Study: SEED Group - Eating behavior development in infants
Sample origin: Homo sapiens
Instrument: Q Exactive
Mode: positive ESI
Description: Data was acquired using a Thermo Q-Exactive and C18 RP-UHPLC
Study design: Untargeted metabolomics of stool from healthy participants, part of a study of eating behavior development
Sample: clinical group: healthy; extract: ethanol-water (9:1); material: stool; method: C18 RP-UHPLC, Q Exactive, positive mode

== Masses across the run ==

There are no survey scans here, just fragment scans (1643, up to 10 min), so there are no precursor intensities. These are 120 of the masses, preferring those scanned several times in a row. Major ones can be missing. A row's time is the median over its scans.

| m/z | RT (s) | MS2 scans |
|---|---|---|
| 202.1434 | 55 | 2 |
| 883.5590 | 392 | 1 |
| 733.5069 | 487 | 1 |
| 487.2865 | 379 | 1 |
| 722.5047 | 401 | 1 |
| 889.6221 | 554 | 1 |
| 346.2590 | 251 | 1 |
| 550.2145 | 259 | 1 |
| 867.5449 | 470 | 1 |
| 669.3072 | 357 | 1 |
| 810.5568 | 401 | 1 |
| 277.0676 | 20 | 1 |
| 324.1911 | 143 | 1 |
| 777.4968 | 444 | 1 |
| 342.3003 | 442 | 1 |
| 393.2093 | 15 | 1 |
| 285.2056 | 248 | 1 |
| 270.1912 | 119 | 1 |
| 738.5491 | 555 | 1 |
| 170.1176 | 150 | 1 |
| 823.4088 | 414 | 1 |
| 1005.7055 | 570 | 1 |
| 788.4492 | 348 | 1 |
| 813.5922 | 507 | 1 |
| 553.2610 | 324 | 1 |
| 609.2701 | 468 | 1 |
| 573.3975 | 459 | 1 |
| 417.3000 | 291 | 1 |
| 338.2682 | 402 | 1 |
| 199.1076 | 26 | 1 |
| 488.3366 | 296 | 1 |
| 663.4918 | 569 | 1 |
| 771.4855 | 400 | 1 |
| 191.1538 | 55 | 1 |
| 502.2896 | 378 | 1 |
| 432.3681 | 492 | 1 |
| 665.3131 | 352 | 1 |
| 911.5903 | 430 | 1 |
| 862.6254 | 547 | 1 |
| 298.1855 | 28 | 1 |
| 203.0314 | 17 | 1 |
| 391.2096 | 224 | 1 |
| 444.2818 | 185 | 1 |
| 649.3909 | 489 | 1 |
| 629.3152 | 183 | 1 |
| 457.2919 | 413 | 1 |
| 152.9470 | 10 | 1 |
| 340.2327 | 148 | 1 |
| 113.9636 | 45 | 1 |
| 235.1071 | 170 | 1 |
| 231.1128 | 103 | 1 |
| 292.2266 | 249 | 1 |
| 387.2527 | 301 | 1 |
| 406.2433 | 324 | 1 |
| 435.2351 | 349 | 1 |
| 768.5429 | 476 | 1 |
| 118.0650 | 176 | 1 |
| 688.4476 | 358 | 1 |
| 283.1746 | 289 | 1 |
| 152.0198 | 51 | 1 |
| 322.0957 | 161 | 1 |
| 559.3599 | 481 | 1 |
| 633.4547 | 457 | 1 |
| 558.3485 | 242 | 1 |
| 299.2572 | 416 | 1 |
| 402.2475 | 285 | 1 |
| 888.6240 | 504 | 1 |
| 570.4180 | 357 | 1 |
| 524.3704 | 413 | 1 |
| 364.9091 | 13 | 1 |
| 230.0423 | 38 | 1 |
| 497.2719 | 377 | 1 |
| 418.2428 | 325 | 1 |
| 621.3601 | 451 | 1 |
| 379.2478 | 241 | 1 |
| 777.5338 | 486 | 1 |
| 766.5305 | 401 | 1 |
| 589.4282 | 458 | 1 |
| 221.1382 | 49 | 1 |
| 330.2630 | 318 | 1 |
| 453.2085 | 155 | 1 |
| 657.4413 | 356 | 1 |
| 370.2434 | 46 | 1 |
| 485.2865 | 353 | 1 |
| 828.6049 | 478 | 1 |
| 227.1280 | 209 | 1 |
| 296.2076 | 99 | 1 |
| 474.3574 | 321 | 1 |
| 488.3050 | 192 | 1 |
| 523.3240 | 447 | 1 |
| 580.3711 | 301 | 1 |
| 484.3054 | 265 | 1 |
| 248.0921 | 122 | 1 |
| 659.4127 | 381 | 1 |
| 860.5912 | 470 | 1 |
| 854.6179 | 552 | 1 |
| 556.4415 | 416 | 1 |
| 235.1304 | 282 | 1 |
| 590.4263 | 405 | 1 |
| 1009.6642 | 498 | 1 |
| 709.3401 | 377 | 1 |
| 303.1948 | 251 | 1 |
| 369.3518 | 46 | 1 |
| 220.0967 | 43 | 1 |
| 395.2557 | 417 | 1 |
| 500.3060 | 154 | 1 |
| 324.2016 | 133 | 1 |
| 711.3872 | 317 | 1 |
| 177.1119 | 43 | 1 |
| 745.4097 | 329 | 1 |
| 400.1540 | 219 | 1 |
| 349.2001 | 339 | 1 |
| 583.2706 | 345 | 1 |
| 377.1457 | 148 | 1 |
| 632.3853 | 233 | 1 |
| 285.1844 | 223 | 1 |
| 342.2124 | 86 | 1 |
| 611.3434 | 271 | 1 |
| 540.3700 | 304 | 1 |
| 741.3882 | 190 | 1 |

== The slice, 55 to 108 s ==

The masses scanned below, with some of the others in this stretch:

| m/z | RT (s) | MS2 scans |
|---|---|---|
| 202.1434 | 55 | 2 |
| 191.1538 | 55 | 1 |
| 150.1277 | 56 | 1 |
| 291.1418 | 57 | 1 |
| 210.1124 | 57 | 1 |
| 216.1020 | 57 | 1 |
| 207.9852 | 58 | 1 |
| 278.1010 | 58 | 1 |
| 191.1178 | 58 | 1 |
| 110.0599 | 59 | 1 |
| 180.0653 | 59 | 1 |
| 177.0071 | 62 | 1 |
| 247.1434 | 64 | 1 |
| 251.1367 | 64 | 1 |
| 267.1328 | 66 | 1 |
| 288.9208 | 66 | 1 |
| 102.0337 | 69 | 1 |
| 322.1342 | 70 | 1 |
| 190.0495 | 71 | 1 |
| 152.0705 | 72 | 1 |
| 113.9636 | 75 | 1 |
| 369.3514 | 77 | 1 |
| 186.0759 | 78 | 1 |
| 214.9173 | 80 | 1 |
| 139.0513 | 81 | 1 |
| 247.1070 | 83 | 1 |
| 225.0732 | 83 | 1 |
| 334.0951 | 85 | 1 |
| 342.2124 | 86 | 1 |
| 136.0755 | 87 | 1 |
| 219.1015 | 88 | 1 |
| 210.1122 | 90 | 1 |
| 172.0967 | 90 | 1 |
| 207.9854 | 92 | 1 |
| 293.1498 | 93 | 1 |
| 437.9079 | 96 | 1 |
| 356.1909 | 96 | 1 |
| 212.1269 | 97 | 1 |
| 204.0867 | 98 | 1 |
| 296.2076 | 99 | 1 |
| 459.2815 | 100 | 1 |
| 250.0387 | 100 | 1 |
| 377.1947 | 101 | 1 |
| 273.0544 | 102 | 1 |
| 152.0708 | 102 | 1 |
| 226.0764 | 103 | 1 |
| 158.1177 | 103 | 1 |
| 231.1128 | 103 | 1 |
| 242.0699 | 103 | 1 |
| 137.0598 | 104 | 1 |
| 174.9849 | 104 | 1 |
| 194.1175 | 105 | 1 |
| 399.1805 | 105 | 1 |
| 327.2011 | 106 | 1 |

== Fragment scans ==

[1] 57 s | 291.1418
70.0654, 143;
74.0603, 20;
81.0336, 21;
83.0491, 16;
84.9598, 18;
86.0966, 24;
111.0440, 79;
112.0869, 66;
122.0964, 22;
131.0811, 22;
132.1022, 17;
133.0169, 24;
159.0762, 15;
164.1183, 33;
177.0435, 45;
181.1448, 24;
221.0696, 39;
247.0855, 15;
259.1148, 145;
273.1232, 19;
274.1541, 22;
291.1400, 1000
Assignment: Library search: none. Formula: undetermined. Losses from the precursor: CH4O to 259.1148. Fragments with one fitting formula: 159.0762 C6H11N2O3+, 132.1022 C6H14NO2+, 131.0811 C5H11N2O2+, 122.0964 C8H12N+, 86.0966 C5H12N+, 74.0603 C3H8NO+, 70.0654 C4H8N+. Possible markers: 86.0966 (leucine or isoleucine immonium), 70.0654 (proline immonium).

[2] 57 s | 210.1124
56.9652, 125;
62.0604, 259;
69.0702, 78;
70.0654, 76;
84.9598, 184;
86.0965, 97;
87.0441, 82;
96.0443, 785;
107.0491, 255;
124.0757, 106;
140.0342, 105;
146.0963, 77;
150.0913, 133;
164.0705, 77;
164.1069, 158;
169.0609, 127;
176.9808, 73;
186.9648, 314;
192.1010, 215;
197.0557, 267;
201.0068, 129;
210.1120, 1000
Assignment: Likely formula C11H15NO3 ([M+H]+, ion C11H16NO3+).
Peaks:
m/z 62.0604 C2H8NO+
m/z 69.0702 C5H9+
m/z 70.0654 C4H8N+
m/z 86.0965 C5H12N+
m/z 87.0441 C4H7O2+
m/z 96.0443 C5H6NO+
m/z 107.0491 C7H7O+
m/z 124.0757 C7H10NO+ (loss of C4H6O2)
m/z 140.0342 C6H6NO3+ (loss of C5H10)
m/z 146.0963 C10H12N+ (loss of CH2O2 + H2O)
m/z 150.0913 C9H12NO+ (loss of C2H4O2)
m/z 164.0705 C9H10NO2+ (loss of C2H6O)
m/z 164.1069 C10H14NO+ (loss of CH2O2)
m/z 192.1010 C11H14NO2+ (loss of H2O)
m/z 210.1120 precursor

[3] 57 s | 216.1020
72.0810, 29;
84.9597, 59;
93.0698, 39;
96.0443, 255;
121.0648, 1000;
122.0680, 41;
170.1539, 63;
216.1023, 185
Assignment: Likely formula C13H13NO2 ([M+H]+, ion C13H14NO2+).
Peaks:
m/z 96.0443 C5H6NO+
m/z 121.0648 C8H9O+ (loss of C5H5NO)
m/z 216.1023 precursor

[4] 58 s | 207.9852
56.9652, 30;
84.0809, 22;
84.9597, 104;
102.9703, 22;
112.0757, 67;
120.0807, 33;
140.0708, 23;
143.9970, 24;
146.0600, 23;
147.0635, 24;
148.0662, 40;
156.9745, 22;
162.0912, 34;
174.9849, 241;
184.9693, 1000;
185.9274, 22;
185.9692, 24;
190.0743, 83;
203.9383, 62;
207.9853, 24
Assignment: Reads as inorganic or metal-containing ion.

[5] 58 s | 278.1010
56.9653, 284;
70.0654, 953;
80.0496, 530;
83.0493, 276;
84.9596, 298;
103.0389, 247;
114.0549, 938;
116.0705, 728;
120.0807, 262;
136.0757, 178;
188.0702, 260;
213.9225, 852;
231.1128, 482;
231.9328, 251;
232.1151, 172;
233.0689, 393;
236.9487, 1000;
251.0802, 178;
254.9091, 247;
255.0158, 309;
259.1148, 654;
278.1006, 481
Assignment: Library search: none. Formula: undetermined. Fragments with one fitting formula: 120.0807 C8H10N+, 116.0705 C5H10NO2+, 114.0549 C5H8NO2+, 103.0389 C4H7O3+, 83.0493 C5H7O+, 80.0496 C5H6N+, 70.0654 C4H8N+. Possible markers: 120.0807 (phenylalanine immonium), 70.0654 (proline immonium).

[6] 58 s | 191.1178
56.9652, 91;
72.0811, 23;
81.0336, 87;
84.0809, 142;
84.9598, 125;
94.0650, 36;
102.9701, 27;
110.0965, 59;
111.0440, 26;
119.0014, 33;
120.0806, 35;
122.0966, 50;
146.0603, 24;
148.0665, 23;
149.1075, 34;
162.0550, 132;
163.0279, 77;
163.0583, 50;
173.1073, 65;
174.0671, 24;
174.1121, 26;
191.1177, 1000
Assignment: Tentative composition C11H15N2O+.

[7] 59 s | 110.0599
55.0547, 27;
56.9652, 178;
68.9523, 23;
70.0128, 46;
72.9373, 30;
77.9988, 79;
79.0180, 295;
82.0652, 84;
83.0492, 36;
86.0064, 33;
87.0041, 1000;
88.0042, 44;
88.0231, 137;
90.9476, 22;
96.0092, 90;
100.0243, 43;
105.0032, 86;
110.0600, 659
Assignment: Tentative composition C6H8NO+. A better scan would help confirm this. Some main peaks are unassigned, so the spectrum may be mixed.

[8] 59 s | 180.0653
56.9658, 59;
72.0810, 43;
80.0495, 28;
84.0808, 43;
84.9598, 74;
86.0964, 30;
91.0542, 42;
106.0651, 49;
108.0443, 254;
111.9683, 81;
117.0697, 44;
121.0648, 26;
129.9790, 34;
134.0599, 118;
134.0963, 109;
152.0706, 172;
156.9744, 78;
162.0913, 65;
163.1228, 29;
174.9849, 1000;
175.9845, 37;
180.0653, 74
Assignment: Tentative composition C9H10NO3+. Some main peaks are unassigned, so the spectrum may be mixed.

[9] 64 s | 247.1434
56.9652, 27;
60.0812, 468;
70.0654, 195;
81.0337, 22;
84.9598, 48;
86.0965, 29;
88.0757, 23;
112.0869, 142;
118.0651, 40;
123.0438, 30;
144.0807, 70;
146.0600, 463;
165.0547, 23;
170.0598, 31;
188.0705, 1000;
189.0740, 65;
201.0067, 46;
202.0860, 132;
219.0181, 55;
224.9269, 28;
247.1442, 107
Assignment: Tentative: Hypaphorine (C14H18N2O2, [M+H]+), c1[nH]c2ccccc2c1CC(C(=O)[O-])[N+](C)(C)C, or a close isomer. Class: Organic acids and derivatives > Carboxylic acids and derivatives.
Peaks:
m/z 60.0812 C3H10N+
m/z 118.0651 C8H8N+
m/z 144.0807 C10H10N+
m/z 146.0600 C9H8NO+
m/z 170.0598 C11H8NO+
m/z 188.0705 C11H10NO2+ (loss of C3H9N)
m/z 247.1442 precursor

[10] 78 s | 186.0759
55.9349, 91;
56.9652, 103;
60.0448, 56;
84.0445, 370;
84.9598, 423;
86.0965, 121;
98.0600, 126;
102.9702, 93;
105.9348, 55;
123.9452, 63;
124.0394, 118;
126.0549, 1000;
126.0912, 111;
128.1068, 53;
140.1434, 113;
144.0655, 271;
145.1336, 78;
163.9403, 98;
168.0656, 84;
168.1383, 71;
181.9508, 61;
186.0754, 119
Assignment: Ion formula C8H12NO4+; adduct and structure open.
Peaks:
m/z 60.0448 C2H6NO+
m/z 84.0445 C4H6NO+
m/z 86.0965 C5H12N+ (loss of C3O4)
m/z 98.0600 C5H8NO+ (loss of C3H4O3)
m/z 124.0394 C6H6NO2+ (loss of C2H6O2)
m/z 126.0549 C6H8NO2+ (loss of C2H4O2)
m/z 144.0655 C6H10NO3+ (loss of C2H2O)
m/z 168.0656 C8H10NO3+ (loss of H2O)
m/z 186.0754 precursor
Ranked candidates for C8H13NO5 [M+H-H2O]+:
CC(=O)NC1C2OCC(O2)C(O)C1O, p=17%
other, p=83%

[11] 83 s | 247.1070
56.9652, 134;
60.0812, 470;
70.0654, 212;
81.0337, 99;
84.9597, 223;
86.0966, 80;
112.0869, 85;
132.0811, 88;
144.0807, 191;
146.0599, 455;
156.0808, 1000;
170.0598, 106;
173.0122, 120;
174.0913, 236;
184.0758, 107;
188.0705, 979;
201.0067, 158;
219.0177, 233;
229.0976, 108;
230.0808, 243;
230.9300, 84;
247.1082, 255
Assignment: Likely formula C13H14N2O3 ([M+H]+, ion C13H15N2O3+).
Peaks:
m/z 60.0812 C3H10N+
m/z 70.0654 C4H8N+
m/z 81.0337 C5H5O+
m/z 132.0811 C9H10N+
m/z 144.0807 C10H10N+
m/z 146.0599 C9H8NO+
m/z 156.0808 C11H10N+ (loss of C2H5NO3)
m/z 170.0598 C11H8NO+ (loss of C2H7NO2)
m/z 174.0913 C11H12NO+ (loss of C2H3NO2)
m/z 184.0758 C12H10NO+ (loss of CH5NO2)
m/z 188.0705 C11H10NO2+ (loss of C2H5NO)
m/z 229.0976 C13H13N2O2+ (loss of H2O)
m/z 230.0808 C13H12NO3+ (loss of NH3)
m/z 247.1082 precursor

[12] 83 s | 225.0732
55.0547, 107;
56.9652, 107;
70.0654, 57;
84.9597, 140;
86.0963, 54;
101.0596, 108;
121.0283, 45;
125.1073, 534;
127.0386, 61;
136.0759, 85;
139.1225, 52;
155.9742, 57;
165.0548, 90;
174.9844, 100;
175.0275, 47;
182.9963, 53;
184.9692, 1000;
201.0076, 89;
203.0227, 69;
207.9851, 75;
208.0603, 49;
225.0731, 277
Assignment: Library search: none. Formula: undetermined. Fragments with one fitting formula: 70.0654 C4H8N+, 55.0547 C4H7+.

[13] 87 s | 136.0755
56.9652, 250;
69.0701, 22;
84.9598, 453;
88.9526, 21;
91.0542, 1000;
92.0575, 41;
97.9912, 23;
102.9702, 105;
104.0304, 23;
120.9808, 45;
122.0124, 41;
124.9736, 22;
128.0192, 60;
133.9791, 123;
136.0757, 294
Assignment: Ion formula C8H10NO+; adduct and structure open. Class: Benzene and substituted derivatives.
Peaks:
m/z 91.0542 C7H7+ (loss of CH3NO)
m/z 136.0757 precursor

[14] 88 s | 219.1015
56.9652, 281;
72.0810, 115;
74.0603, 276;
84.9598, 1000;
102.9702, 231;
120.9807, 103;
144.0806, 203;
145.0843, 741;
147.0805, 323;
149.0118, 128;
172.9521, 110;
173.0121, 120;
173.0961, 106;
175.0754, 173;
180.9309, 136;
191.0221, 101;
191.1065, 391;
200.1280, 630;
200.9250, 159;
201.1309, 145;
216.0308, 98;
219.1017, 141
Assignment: Tentative composition C13H15O3+. This spectrum alone may not be enough to confirm it. Some main peaks are unassigned, so the spectrum may be mixed.

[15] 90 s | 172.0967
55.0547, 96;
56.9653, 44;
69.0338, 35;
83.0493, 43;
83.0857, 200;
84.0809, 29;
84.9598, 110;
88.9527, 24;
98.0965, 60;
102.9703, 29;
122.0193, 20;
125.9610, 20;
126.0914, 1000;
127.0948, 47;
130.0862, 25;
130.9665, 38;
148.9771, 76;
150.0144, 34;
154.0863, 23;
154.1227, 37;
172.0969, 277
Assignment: Likely formula C8H13NO3 ([M+H]+, ion C8H14NO3+).
Peaks:
m/z 55.0547 C4H7+
m/z 83.0493 C5H7O+ (loss of C3H7NO2)
m/z 83.0857 C6H11+ (loss of C2H3NO3)
m/z 98.0965 C6H12N+ (loss of C2H2O3)
m/z 126.0914 C7H12NO+ (loss of CH2O2)
m/z 172.0969 precursor

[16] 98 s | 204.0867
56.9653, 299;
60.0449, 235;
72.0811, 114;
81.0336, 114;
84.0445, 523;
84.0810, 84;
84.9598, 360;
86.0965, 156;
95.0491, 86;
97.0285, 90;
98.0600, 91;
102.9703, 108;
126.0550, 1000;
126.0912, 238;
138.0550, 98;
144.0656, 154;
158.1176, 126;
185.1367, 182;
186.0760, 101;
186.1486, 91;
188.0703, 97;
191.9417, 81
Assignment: Ion formula C8H14NO5+; adduct and structure open.
Peaks:
m/z 60.0449 C2H6NO+
m/z 72.0811 C4H10N+
m/z 81.0336 C5H5O+
m/z 84.0445 C4H6NO+
m/z 84.0810 C5H10N+
m/z 86.0965 C5H12N+
m/z 95.0491 C6H7O+
m/z 97.0285 C5H5O2+
m/z 98.0600 C5H8NO+
m/z 126.0550 C6H8NO2+ (loss of C2H6O3)
m/z 126.0912 C7H12NO+ (loss of CH2O4)
m/z 138.0550 C7H8NO2+
m/z 144.0656 C6H10NO3+ (loss of C2H4O2)
m/z 186.0760 C8H12NO4+ (loss of H2O)

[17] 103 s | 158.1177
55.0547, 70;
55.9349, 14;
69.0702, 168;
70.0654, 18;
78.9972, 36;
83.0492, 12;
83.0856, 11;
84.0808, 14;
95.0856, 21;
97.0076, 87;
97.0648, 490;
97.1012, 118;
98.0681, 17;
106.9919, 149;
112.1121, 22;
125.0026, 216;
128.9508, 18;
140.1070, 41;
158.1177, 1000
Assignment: Ion formula C8H16NO2+; adduct and structure open.
Peaks:
m/z 55.0547 C4H7+
m/z 69.0702 C5H9+ (loss of C3H7NO2)
m/z 95.0856 C7H11+ (loss of CH5NO2)
m/z 97.0648 C6H9O+ (loss of C2H7NO)
m/z 97.1012 C7H13+ (loss of CH3NO2)
m/z 112.1121 C7H14N+ (loss of CH2O2)
m/z 140.1070 C8H14NO+ (loss of H2O)
m/z 158.1177 precursor

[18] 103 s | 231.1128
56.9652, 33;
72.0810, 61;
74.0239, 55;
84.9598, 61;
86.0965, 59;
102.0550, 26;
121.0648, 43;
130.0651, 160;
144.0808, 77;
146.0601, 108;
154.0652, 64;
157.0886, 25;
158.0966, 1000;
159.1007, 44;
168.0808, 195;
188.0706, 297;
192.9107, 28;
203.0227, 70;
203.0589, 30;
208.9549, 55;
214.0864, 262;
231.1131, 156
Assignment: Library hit: Tetrahydroharman-3-carboxylic acid; C13H14N2O2; [M+H]+; CC1NC(C(=O)O)Cc2c1[nH]c1ccccc21. No standard was run, so an isomer is possible. Belongs to Harmala alkaloids.
Peaks:
m/z 74.0239 C2H4NO2+
m/z 102.0550 C4H8NO2+
m/z 130.0651 C9H8N+ indolylmethyl (quinolinium)
m/z 144.0808 C10H10N+ (loss of C3H5NO2)
m/z 146.0601 C9H8NO+ (loss of C4H7NO)
m/z 154.0652 C11H8N+ (loss of C2H7NO2)
m/z 158.0966 C11H12N+ (loss of C2H3NO2)
m/z 168.0808 C12H10N+ (loss of CH5NO2)
m/z 188.0706 C11H10NO2+ (loss of C2H5N)
m/z 214.0864 C13H12NO2+ (loss of NH3)
m/z 231.1131 precursor

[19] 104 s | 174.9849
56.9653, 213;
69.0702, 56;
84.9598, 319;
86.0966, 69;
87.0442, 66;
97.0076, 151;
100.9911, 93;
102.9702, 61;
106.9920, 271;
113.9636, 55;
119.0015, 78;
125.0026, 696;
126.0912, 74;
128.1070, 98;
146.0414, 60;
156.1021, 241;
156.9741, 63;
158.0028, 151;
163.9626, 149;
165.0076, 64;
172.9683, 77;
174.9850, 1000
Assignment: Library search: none. Formula: undetermined.

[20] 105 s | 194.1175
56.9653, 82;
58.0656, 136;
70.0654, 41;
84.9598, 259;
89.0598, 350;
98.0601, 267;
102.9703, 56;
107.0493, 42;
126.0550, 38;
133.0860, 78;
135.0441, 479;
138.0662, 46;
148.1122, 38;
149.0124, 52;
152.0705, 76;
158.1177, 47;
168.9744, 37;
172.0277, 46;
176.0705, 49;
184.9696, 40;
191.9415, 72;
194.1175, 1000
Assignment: Ion formula C11H16NO2+; adduct and structure open.
Peaks:
m/z 58.0656 C3H8N+
m/z 70.0654 C4H8N+
m/z 98.0601 C5H8NO+ (loss of C6H8O)
m/z 107.0493 C7H7O+ (loss of C4H9NO)
m/z 126.0550 C6H8NO2+ (loss of C5H8)
m/z 135.0441 C8H7O2+ (loss of C3H9N)
m/z 148.1122 C10H14N+ (loss of CH2O2)
m/z 152.0705 C8H10NO2+ (loss of C3H6)
m/z 194.1175 precursor
Ranked candidates for C11H16NO2 [M]+:
C[N+](C)(C)CC(=O)c1ccc(O)cc1 (in silico), p=6%
(4-carboxyphenyl)methyl-trimethylazanium, C[N+](C)(C)Cc1ccc(C(=O)O)cc1, p=4%
other, p=90%

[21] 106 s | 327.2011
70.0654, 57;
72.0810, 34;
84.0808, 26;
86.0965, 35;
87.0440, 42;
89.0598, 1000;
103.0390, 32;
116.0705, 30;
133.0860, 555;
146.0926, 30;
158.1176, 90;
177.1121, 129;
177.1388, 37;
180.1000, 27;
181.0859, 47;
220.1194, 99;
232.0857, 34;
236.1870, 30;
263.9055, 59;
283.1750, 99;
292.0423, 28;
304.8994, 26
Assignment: C14H30O8, seen as [M+H]+; assigned to heptaethylene glycol, OCCOCCOCCOCCOCCOCCOCCO. Class: Organooxygen compounds.
Peaks:
m/z 87.0440 C4H7O2+
m/z 89.0598 C4H9O2+
m/z 177.1121 C8H17O4+
m/z 283.1750 C12H27O7+ (loss of C2H4O)
Ranked candidates for C14H30O8 [M+H]+:
heptaethylene glycol, OCCOCCOCCOCCOCCOCCOCCO, p=94%
other, p=6%

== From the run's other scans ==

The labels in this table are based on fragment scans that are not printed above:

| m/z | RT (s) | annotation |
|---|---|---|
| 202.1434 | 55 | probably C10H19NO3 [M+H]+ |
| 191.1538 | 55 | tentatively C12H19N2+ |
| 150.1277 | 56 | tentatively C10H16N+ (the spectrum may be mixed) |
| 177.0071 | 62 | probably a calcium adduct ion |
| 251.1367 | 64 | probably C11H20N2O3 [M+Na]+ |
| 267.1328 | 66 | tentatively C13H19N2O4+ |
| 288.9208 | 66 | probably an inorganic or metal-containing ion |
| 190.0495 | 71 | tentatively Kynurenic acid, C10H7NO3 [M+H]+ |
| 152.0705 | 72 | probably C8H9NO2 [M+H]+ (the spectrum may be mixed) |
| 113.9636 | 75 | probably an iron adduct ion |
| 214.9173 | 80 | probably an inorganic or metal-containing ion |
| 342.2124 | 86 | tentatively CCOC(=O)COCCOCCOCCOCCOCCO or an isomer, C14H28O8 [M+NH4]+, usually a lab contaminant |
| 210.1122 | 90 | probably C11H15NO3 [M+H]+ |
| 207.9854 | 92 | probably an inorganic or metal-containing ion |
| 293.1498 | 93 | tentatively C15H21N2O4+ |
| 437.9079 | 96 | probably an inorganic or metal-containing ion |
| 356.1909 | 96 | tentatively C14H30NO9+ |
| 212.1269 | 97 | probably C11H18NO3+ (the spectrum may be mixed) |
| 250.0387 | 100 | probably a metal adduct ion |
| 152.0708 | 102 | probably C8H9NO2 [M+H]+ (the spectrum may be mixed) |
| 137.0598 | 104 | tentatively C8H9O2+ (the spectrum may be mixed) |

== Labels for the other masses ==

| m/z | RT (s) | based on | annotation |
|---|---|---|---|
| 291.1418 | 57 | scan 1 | unknown |
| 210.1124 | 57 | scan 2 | probably C11H15NO3 [M+H]+ |
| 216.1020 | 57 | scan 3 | probably C13H13NO2 [M+H]+ |
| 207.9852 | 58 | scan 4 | probably an inorganic or metal-containing ion |
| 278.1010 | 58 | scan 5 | unknown |
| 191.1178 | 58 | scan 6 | tentatively C11H15N2O+ |
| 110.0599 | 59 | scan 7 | tentatively C6H8NO+ (the spectrum may be mixed) |
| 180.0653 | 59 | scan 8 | tentatively C9H10NO3+ (the spectrum may be mixed) |
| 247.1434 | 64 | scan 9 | tentatively Hypaphorine or an isomer, C14H18N2O2 [M+H]+ |
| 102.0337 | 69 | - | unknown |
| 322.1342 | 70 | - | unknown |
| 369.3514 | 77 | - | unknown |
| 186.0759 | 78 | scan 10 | C8H12NO4+ |
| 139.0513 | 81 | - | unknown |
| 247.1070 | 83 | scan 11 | probably C13H14N2O3 [M+H]+ |
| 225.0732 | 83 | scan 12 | unknown |
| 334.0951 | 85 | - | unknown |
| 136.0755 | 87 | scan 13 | C8H10NO+ |
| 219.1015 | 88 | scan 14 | tentatively C13H15O3+ (the spectrum may be mixed) |
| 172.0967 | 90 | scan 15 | probably C8H13NO3 [M+H]+ |
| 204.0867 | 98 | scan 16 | C8H14NO5+ |
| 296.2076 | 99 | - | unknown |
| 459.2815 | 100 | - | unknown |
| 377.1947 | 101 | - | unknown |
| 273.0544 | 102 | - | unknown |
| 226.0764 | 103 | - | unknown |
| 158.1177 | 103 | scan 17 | C8H16NO2+ |
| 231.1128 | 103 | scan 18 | putatively Tetrahydroharman-3-carboxylic acid, C13H14N2O2 [M+H]+ |
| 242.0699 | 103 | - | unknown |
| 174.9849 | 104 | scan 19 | unknown |
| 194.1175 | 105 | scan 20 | C11H16NO2+ |
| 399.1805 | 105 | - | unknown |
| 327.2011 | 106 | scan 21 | heptaethylene glycol, C14H30O8 [M+H]+, usually a lab contaminant |